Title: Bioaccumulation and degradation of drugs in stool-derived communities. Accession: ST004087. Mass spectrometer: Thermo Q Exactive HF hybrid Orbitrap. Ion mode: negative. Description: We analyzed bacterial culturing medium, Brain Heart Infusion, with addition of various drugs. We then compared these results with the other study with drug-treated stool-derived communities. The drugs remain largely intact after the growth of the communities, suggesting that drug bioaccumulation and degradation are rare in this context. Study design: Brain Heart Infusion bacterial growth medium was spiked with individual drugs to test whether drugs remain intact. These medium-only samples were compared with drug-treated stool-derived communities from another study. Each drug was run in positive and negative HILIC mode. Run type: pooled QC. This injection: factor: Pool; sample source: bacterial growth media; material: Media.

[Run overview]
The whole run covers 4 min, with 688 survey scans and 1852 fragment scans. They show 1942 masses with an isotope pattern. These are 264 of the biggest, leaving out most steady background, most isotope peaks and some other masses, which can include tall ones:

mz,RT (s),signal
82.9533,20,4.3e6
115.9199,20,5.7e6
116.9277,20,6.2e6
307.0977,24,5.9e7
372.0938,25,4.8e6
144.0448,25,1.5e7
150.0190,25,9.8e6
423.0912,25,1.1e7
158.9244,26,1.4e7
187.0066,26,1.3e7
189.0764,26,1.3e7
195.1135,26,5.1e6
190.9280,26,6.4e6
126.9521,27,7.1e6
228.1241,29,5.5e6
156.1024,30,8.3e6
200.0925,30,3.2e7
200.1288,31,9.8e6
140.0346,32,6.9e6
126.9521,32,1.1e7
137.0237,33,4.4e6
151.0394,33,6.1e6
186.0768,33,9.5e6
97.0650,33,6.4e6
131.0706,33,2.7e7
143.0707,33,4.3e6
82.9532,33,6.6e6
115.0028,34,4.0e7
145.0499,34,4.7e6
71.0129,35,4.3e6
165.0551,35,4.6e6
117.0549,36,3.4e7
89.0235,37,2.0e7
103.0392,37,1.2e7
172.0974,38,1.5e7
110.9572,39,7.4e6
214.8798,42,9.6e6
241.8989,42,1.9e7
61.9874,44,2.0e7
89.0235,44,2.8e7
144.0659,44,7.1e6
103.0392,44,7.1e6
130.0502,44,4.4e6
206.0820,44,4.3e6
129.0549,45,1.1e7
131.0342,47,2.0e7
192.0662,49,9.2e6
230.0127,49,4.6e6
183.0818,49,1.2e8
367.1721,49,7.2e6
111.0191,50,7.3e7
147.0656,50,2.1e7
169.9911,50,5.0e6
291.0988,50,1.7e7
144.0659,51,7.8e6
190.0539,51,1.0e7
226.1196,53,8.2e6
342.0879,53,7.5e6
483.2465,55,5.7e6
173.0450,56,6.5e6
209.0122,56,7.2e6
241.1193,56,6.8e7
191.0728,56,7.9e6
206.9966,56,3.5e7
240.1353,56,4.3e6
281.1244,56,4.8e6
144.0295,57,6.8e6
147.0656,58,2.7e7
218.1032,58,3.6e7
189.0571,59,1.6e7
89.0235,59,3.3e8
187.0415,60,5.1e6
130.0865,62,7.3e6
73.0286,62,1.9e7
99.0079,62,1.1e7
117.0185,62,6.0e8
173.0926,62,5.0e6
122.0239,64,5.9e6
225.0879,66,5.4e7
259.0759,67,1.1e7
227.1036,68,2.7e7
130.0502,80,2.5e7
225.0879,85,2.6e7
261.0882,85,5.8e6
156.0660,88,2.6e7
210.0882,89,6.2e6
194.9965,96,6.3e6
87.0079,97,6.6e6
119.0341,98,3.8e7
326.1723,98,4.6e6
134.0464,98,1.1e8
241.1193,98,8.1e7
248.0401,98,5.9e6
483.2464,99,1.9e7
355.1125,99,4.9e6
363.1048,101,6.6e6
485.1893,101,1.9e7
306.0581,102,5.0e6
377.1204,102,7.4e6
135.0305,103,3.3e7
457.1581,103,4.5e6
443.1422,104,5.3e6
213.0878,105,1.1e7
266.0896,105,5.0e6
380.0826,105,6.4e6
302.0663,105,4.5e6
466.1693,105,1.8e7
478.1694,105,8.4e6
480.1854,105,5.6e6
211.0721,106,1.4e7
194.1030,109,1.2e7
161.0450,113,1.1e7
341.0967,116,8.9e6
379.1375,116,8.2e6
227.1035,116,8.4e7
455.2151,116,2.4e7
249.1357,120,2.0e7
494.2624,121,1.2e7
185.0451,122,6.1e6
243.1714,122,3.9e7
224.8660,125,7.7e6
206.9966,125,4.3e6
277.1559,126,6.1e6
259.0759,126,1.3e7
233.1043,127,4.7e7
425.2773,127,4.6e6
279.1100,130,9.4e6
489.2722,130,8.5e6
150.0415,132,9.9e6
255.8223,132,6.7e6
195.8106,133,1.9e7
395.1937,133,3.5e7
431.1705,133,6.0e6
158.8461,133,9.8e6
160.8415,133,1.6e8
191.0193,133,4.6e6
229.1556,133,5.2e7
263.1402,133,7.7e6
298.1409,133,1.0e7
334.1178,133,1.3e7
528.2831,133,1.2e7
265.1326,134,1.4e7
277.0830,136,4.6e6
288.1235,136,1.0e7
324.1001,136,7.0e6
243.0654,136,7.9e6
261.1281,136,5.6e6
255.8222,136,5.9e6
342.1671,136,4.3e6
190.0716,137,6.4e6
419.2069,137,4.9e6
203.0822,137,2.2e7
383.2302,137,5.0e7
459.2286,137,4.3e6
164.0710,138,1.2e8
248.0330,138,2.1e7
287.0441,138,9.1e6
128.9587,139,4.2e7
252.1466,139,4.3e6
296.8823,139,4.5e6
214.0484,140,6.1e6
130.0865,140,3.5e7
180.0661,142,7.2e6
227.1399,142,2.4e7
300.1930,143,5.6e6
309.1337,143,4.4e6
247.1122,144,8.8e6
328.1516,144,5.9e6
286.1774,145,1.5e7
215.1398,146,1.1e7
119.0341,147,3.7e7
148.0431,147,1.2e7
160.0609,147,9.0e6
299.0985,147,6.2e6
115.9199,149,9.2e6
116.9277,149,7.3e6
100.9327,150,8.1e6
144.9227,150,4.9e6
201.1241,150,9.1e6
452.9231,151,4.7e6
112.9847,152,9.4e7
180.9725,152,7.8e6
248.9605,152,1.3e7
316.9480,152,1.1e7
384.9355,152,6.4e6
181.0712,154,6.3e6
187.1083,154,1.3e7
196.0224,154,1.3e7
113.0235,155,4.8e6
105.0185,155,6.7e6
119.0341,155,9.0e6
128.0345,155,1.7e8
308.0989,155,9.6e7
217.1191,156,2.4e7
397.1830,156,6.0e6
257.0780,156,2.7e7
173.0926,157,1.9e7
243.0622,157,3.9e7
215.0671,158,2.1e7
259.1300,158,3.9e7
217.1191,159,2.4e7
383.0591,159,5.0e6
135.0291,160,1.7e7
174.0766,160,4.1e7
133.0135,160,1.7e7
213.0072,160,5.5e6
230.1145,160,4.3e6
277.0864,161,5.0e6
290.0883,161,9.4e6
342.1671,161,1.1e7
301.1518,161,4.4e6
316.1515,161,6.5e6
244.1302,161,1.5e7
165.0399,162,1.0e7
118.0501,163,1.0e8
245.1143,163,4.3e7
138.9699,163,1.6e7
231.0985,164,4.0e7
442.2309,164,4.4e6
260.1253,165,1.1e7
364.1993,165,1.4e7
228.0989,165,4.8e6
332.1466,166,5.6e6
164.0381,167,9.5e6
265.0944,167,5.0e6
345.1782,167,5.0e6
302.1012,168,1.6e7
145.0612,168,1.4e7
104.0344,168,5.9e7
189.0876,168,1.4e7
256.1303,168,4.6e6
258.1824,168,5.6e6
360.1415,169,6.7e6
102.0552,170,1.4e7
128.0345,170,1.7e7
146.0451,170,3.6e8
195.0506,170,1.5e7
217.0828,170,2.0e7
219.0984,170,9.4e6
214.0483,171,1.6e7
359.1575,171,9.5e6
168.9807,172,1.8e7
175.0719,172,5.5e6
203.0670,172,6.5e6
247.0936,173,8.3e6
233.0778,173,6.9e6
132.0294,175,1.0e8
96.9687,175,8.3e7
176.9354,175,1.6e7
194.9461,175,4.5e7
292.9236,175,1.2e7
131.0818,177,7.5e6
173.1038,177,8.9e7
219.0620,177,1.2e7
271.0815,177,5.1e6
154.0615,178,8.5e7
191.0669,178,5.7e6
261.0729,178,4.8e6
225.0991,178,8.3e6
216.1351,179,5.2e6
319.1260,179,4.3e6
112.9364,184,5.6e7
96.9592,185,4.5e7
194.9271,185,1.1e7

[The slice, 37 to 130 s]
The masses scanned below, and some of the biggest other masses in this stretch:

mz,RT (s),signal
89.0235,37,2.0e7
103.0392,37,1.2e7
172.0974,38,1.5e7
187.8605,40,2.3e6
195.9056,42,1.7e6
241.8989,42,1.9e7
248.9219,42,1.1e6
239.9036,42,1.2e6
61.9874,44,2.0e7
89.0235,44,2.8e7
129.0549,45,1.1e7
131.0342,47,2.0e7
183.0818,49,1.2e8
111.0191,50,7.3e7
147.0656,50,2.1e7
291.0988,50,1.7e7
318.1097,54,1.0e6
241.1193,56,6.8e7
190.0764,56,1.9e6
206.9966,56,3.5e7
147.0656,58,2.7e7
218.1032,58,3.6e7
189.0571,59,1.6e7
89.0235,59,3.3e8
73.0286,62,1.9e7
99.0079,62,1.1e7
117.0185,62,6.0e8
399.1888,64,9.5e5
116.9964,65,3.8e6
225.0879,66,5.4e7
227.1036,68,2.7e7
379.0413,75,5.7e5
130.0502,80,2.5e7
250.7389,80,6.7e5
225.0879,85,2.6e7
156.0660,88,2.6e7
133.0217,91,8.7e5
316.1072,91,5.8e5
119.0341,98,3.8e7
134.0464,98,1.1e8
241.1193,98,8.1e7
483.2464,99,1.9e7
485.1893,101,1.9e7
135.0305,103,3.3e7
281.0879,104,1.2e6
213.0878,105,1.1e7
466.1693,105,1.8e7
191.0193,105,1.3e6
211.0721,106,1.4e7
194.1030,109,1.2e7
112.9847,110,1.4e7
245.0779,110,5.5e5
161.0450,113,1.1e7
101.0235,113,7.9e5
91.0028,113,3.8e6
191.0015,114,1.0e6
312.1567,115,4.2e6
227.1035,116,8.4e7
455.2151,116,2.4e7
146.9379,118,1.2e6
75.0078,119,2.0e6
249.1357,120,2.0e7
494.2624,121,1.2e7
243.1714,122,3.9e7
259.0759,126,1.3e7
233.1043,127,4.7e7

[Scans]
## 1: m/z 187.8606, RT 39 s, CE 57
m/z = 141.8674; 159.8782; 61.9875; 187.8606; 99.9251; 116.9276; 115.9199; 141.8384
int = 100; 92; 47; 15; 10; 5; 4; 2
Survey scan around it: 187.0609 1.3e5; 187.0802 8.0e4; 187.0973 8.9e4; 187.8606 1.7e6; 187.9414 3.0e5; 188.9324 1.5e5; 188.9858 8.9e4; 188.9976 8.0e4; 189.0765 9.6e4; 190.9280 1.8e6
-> Reads as inorganic or metal-containing ion. Estimated probability 0.80.

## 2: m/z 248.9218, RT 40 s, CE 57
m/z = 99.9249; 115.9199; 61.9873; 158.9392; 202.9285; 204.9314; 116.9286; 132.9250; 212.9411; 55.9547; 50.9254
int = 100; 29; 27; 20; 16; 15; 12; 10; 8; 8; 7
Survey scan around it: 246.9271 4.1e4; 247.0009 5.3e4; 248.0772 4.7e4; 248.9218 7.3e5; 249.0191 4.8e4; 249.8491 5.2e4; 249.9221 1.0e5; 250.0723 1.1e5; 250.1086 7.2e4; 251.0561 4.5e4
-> Reads as inorganic or metal-containing ion. Estimated probability 0.80.

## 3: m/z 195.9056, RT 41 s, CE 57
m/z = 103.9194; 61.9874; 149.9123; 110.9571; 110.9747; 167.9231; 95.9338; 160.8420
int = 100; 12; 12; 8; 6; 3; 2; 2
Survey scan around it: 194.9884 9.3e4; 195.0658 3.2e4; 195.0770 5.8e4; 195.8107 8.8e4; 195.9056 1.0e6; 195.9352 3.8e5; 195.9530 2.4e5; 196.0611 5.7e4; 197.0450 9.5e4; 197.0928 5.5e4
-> Reads as inorganic or metal-containing ion. Estimated probability 0.80.

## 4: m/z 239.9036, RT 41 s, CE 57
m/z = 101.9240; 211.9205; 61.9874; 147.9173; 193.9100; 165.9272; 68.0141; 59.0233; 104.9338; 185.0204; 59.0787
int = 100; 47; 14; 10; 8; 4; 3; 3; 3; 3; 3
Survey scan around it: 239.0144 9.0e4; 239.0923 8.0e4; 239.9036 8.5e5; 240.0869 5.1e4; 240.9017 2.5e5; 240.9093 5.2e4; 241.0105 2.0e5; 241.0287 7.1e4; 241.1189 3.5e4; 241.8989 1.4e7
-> Reads as inorganic or metal-containing ion. Estimated probability 0.80.

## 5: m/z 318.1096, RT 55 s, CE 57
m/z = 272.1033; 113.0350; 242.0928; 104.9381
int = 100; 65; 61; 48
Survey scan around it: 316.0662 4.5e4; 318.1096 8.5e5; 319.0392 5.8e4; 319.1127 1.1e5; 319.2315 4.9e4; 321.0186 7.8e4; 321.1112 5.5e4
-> Best ion formula, uncertain: C15H16N3O5-. Estimated probability 0.57.
Fragment ions: 113.0350 C4H5N2O2- | 242.0928 C13H12N3O2- | 272.1033 C14H14N3O3-

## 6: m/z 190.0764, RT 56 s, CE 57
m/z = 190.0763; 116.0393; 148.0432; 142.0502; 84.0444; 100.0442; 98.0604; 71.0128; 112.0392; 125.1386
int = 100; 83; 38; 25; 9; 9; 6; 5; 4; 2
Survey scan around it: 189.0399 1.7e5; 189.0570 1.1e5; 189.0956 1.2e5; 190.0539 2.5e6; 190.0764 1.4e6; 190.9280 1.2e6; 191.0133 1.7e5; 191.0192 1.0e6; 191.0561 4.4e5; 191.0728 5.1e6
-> No formula scored well. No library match. The spectrum may be mixed.

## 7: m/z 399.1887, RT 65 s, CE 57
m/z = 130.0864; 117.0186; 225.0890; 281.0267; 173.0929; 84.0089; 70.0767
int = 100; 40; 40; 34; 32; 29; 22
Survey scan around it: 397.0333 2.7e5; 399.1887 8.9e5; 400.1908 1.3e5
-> Candidate ion formulas, none certain: C17H27N4O7- 0.14. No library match.

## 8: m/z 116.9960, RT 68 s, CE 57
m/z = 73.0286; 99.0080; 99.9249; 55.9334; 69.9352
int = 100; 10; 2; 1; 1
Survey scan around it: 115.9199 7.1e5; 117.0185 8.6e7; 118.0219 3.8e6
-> No formula scored well. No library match. The spectrum may be mixed.

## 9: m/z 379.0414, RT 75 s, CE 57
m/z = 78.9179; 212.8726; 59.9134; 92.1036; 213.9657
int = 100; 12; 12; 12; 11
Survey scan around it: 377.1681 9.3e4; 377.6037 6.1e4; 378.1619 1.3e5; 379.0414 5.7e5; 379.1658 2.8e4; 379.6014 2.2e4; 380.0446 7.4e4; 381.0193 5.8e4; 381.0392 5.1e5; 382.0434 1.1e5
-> Reads as inorganic or metal-containing ion. Estimated probability 0.65.

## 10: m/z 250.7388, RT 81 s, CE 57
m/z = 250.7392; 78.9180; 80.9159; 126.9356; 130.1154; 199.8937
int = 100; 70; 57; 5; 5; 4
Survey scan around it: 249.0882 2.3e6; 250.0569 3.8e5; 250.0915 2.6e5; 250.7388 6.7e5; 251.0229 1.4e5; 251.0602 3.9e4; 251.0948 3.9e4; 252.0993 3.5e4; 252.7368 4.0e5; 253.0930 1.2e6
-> Reads as inorganic or metal-containing ion. Estimated probability 0.65.

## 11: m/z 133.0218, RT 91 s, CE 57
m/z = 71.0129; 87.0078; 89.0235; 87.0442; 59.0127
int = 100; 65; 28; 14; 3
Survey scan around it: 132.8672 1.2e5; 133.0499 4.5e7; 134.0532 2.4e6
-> No formula scored well. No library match. The spectrum may be mixed.

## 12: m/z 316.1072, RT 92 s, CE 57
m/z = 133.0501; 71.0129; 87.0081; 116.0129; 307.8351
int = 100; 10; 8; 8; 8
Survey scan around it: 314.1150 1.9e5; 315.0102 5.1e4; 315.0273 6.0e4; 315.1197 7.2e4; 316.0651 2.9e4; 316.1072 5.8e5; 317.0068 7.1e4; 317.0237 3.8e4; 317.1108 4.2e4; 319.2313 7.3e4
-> Candidate ion formulas, none certain: C10H22NO8S- 0.44. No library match.

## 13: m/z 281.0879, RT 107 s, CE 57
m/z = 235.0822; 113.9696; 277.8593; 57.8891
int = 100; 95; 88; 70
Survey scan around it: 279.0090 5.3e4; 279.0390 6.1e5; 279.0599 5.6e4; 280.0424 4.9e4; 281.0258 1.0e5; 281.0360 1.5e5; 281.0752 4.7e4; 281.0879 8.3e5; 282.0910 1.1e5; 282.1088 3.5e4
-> Best ion formula, uncertain: C11H13N4O5-. Much of the strong signal is not assigned to this ion.

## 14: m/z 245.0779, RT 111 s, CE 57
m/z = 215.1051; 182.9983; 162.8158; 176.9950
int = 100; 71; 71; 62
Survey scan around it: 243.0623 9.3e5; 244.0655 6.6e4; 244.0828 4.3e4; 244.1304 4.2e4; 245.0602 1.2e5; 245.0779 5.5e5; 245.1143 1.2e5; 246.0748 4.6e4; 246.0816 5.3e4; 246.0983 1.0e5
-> Ion formula C9H13N2O6-; adduct and structure open. A better scan would help confirm this. Much of the strong signal is not assigned to this ion.

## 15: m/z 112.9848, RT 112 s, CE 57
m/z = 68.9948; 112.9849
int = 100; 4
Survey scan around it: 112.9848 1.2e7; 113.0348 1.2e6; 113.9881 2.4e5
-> [M-H]- of C2HF3O2, probably Trifluoroacetic acid, O=C(O)C(F)(F)F. Estimated probability 0.77. Likely class: Carboxylic acids and derivatives. A better scan would help confirm this.
Chance of each structure for C2HF3O2 [M-H]-: Trifluoroacetic acid, O=C(O)C(F)(F)F, p=0.77 | none of these, p=0.23
Fragment ions: 68.9948 CF3- | 112.9849 precursor

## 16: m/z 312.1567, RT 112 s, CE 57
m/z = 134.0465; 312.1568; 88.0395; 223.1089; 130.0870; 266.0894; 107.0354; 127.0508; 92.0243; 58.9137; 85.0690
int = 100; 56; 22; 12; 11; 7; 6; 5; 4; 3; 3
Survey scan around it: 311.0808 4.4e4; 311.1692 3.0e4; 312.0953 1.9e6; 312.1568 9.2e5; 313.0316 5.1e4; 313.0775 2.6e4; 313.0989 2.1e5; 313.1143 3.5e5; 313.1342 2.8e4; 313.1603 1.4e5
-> Ion C14H22N3O5-, likely [M-H]- of C14H23N3O5; structure open. A better scan would help confirm this. Estimated probability 0.88. The spectrum may be mixed.
Chance of each structure for C14H23N3O5 [M-H]-: CCC(C)C(NC(=O)C1CCC(=O)N1)C(=O)NC(C)C(=O)O (in silico), p=0.09 | CC(C)CC(NC(=O)C1CCC(=O)N1)C(=O)NC(C)C(=O)O (in silico), p=0.04 | none of these, p=0.87
Fragment ions: 88.0395 C3H6NO2- | 107.0354 C3H7O4- | 127.0508 C5H7N2O2- | 130.0870 C6H12NO2- | 223.1089 C11H15N2O3- | 312.1568 precursor

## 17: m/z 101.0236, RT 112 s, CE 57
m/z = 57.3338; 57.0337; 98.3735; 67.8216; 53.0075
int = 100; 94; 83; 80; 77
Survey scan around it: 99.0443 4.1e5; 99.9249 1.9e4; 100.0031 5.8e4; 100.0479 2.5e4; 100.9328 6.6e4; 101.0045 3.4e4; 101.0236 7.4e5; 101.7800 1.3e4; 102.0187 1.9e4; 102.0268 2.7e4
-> Ion formula C4H5O3-; adduct and structure open. A better scan would help confirm this. Much of the strong signal is not assigned to this ion.

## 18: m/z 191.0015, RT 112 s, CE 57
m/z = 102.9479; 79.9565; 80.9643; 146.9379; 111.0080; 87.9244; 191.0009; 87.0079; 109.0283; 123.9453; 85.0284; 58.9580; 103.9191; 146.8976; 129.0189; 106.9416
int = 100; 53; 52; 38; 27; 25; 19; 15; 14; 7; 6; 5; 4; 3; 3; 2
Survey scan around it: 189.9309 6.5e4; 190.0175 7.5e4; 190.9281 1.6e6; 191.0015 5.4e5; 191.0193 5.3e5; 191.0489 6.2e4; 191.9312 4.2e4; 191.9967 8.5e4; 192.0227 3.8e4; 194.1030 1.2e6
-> Best ion formula, uncertain: C6H7O5S-. The spectrum may be mixed.

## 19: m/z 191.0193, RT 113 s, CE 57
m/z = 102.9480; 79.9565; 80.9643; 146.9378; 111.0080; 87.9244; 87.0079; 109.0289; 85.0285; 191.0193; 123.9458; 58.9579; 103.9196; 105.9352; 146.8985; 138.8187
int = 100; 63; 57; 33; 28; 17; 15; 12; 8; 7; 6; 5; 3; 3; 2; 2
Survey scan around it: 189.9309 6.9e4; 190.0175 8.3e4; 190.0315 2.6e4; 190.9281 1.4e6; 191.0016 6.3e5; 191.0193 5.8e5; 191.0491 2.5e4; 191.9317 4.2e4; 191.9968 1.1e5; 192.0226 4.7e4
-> Ion formula C6H7O7-; adduct and structure open. Much of the strong signal is not assigned to this ion. The spectrum may be mixed.

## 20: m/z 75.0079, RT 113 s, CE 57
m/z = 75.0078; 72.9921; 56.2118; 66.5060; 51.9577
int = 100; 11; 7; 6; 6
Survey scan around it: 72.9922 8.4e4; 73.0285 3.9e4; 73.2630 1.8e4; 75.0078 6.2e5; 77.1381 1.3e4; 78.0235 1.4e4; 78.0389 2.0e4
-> Ion C2H3O3-, likely [M-H]- of C2H4O3; structure open.

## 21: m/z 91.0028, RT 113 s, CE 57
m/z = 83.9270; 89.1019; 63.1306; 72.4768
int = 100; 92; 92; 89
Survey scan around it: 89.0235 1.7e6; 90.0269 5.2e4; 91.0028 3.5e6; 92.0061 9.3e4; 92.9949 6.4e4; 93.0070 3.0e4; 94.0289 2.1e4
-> Reads as inorganic or metal-containing ion. A better scan would help confirm this. Estimated probability 0.77.

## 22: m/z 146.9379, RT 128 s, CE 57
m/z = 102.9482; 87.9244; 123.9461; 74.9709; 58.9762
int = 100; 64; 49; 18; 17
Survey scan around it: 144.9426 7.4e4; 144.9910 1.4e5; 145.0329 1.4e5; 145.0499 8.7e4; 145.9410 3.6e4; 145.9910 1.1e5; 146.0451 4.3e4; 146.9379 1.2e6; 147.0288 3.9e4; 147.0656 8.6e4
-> Reads as iron adduct ion (FeC2H3O4-). Estimated probability 0.96.

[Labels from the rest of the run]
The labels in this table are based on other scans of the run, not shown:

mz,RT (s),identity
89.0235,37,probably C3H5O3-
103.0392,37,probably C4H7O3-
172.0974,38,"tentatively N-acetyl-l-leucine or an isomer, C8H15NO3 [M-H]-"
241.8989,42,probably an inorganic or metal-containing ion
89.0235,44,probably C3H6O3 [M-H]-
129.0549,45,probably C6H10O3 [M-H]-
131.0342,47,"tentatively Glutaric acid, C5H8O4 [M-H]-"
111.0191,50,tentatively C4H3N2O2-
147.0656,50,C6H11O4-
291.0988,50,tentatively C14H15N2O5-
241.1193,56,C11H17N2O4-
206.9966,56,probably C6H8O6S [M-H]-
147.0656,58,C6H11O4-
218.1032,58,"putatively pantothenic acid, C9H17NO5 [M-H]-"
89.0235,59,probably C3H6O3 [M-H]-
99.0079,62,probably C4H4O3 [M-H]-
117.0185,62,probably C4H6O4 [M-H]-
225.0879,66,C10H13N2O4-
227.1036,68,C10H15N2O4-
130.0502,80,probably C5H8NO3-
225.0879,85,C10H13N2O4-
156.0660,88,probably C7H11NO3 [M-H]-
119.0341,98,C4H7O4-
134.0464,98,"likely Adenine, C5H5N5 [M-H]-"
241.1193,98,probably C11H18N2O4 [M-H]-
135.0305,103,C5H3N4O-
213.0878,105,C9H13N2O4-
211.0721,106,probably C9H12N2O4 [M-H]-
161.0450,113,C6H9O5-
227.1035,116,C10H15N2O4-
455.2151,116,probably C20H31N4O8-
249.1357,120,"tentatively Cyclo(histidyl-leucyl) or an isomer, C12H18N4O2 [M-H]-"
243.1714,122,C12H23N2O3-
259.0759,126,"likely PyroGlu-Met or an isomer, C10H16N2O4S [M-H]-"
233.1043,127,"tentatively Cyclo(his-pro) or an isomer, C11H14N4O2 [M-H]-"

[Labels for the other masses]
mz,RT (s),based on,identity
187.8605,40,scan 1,probably an inorganic or metal-containing ion
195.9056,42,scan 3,probably an inorganic or metal-containing ion
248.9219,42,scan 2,probably an inorganic or metal-containing ion
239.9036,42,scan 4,probably an inorganic or metal-containing ion
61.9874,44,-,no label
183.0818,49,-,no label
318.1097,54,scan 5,tentatively C15H16N3O5-
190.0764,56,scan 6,no label
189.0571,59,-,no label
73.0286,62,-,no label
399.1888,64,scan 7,no label
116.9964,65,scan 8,no label
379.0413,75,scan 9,probably an inorganic or metal-containing ion
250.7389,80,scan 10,probably an inorganic or metal-containing ion
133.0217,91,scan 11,no label
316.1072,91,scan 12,no label
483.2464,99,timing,probably [2M-H]- of the molecule that gives 241.1193 (C11H18N2O4)
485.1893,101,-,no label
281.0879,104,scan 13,tentatively C11H13N4O5- (the spectrum may be mixed)
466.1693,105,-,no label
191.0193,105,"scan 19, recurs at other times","probably C6H7O7- (the spectrum may be mixed) (perhaps background, or a peak's tail)"
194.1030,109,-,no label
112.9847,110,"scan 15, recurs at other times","likely Trifluoroacetic acid, C2HF3O2 [M-H]-, usually a lab contaminant (perhaps background, or a peak's tail)"
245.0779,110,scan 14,probably C9H13N2O6- (the spectrum may be mixed)
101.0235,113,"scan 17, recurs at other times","probably C4H5O3- (the spectrum may be mixed) (perhaps background, or a peak's tail)"
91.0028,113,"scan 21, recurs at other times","probably an inorganic or metal-containing ion (perhaps background, or a peak's tail)"
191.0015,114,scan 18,tentatively C6H7O5S- (the spectrum may be mixed)
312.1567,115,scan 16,probably C14H23N3O5 [M-H]- (the spectrum may be mixed)
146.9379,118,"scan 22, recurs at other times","probably an iron adduct ion (perhaps background, or a peak's tail)"
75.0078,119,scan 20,probably C2H4O3 [M-H]-
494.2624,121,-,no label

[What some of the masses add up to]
- At 98 s, 2 masses probably come from one molecule, C11H18N2O4: 241.1193 [M-H]- and 483.2464 [2M-H]-.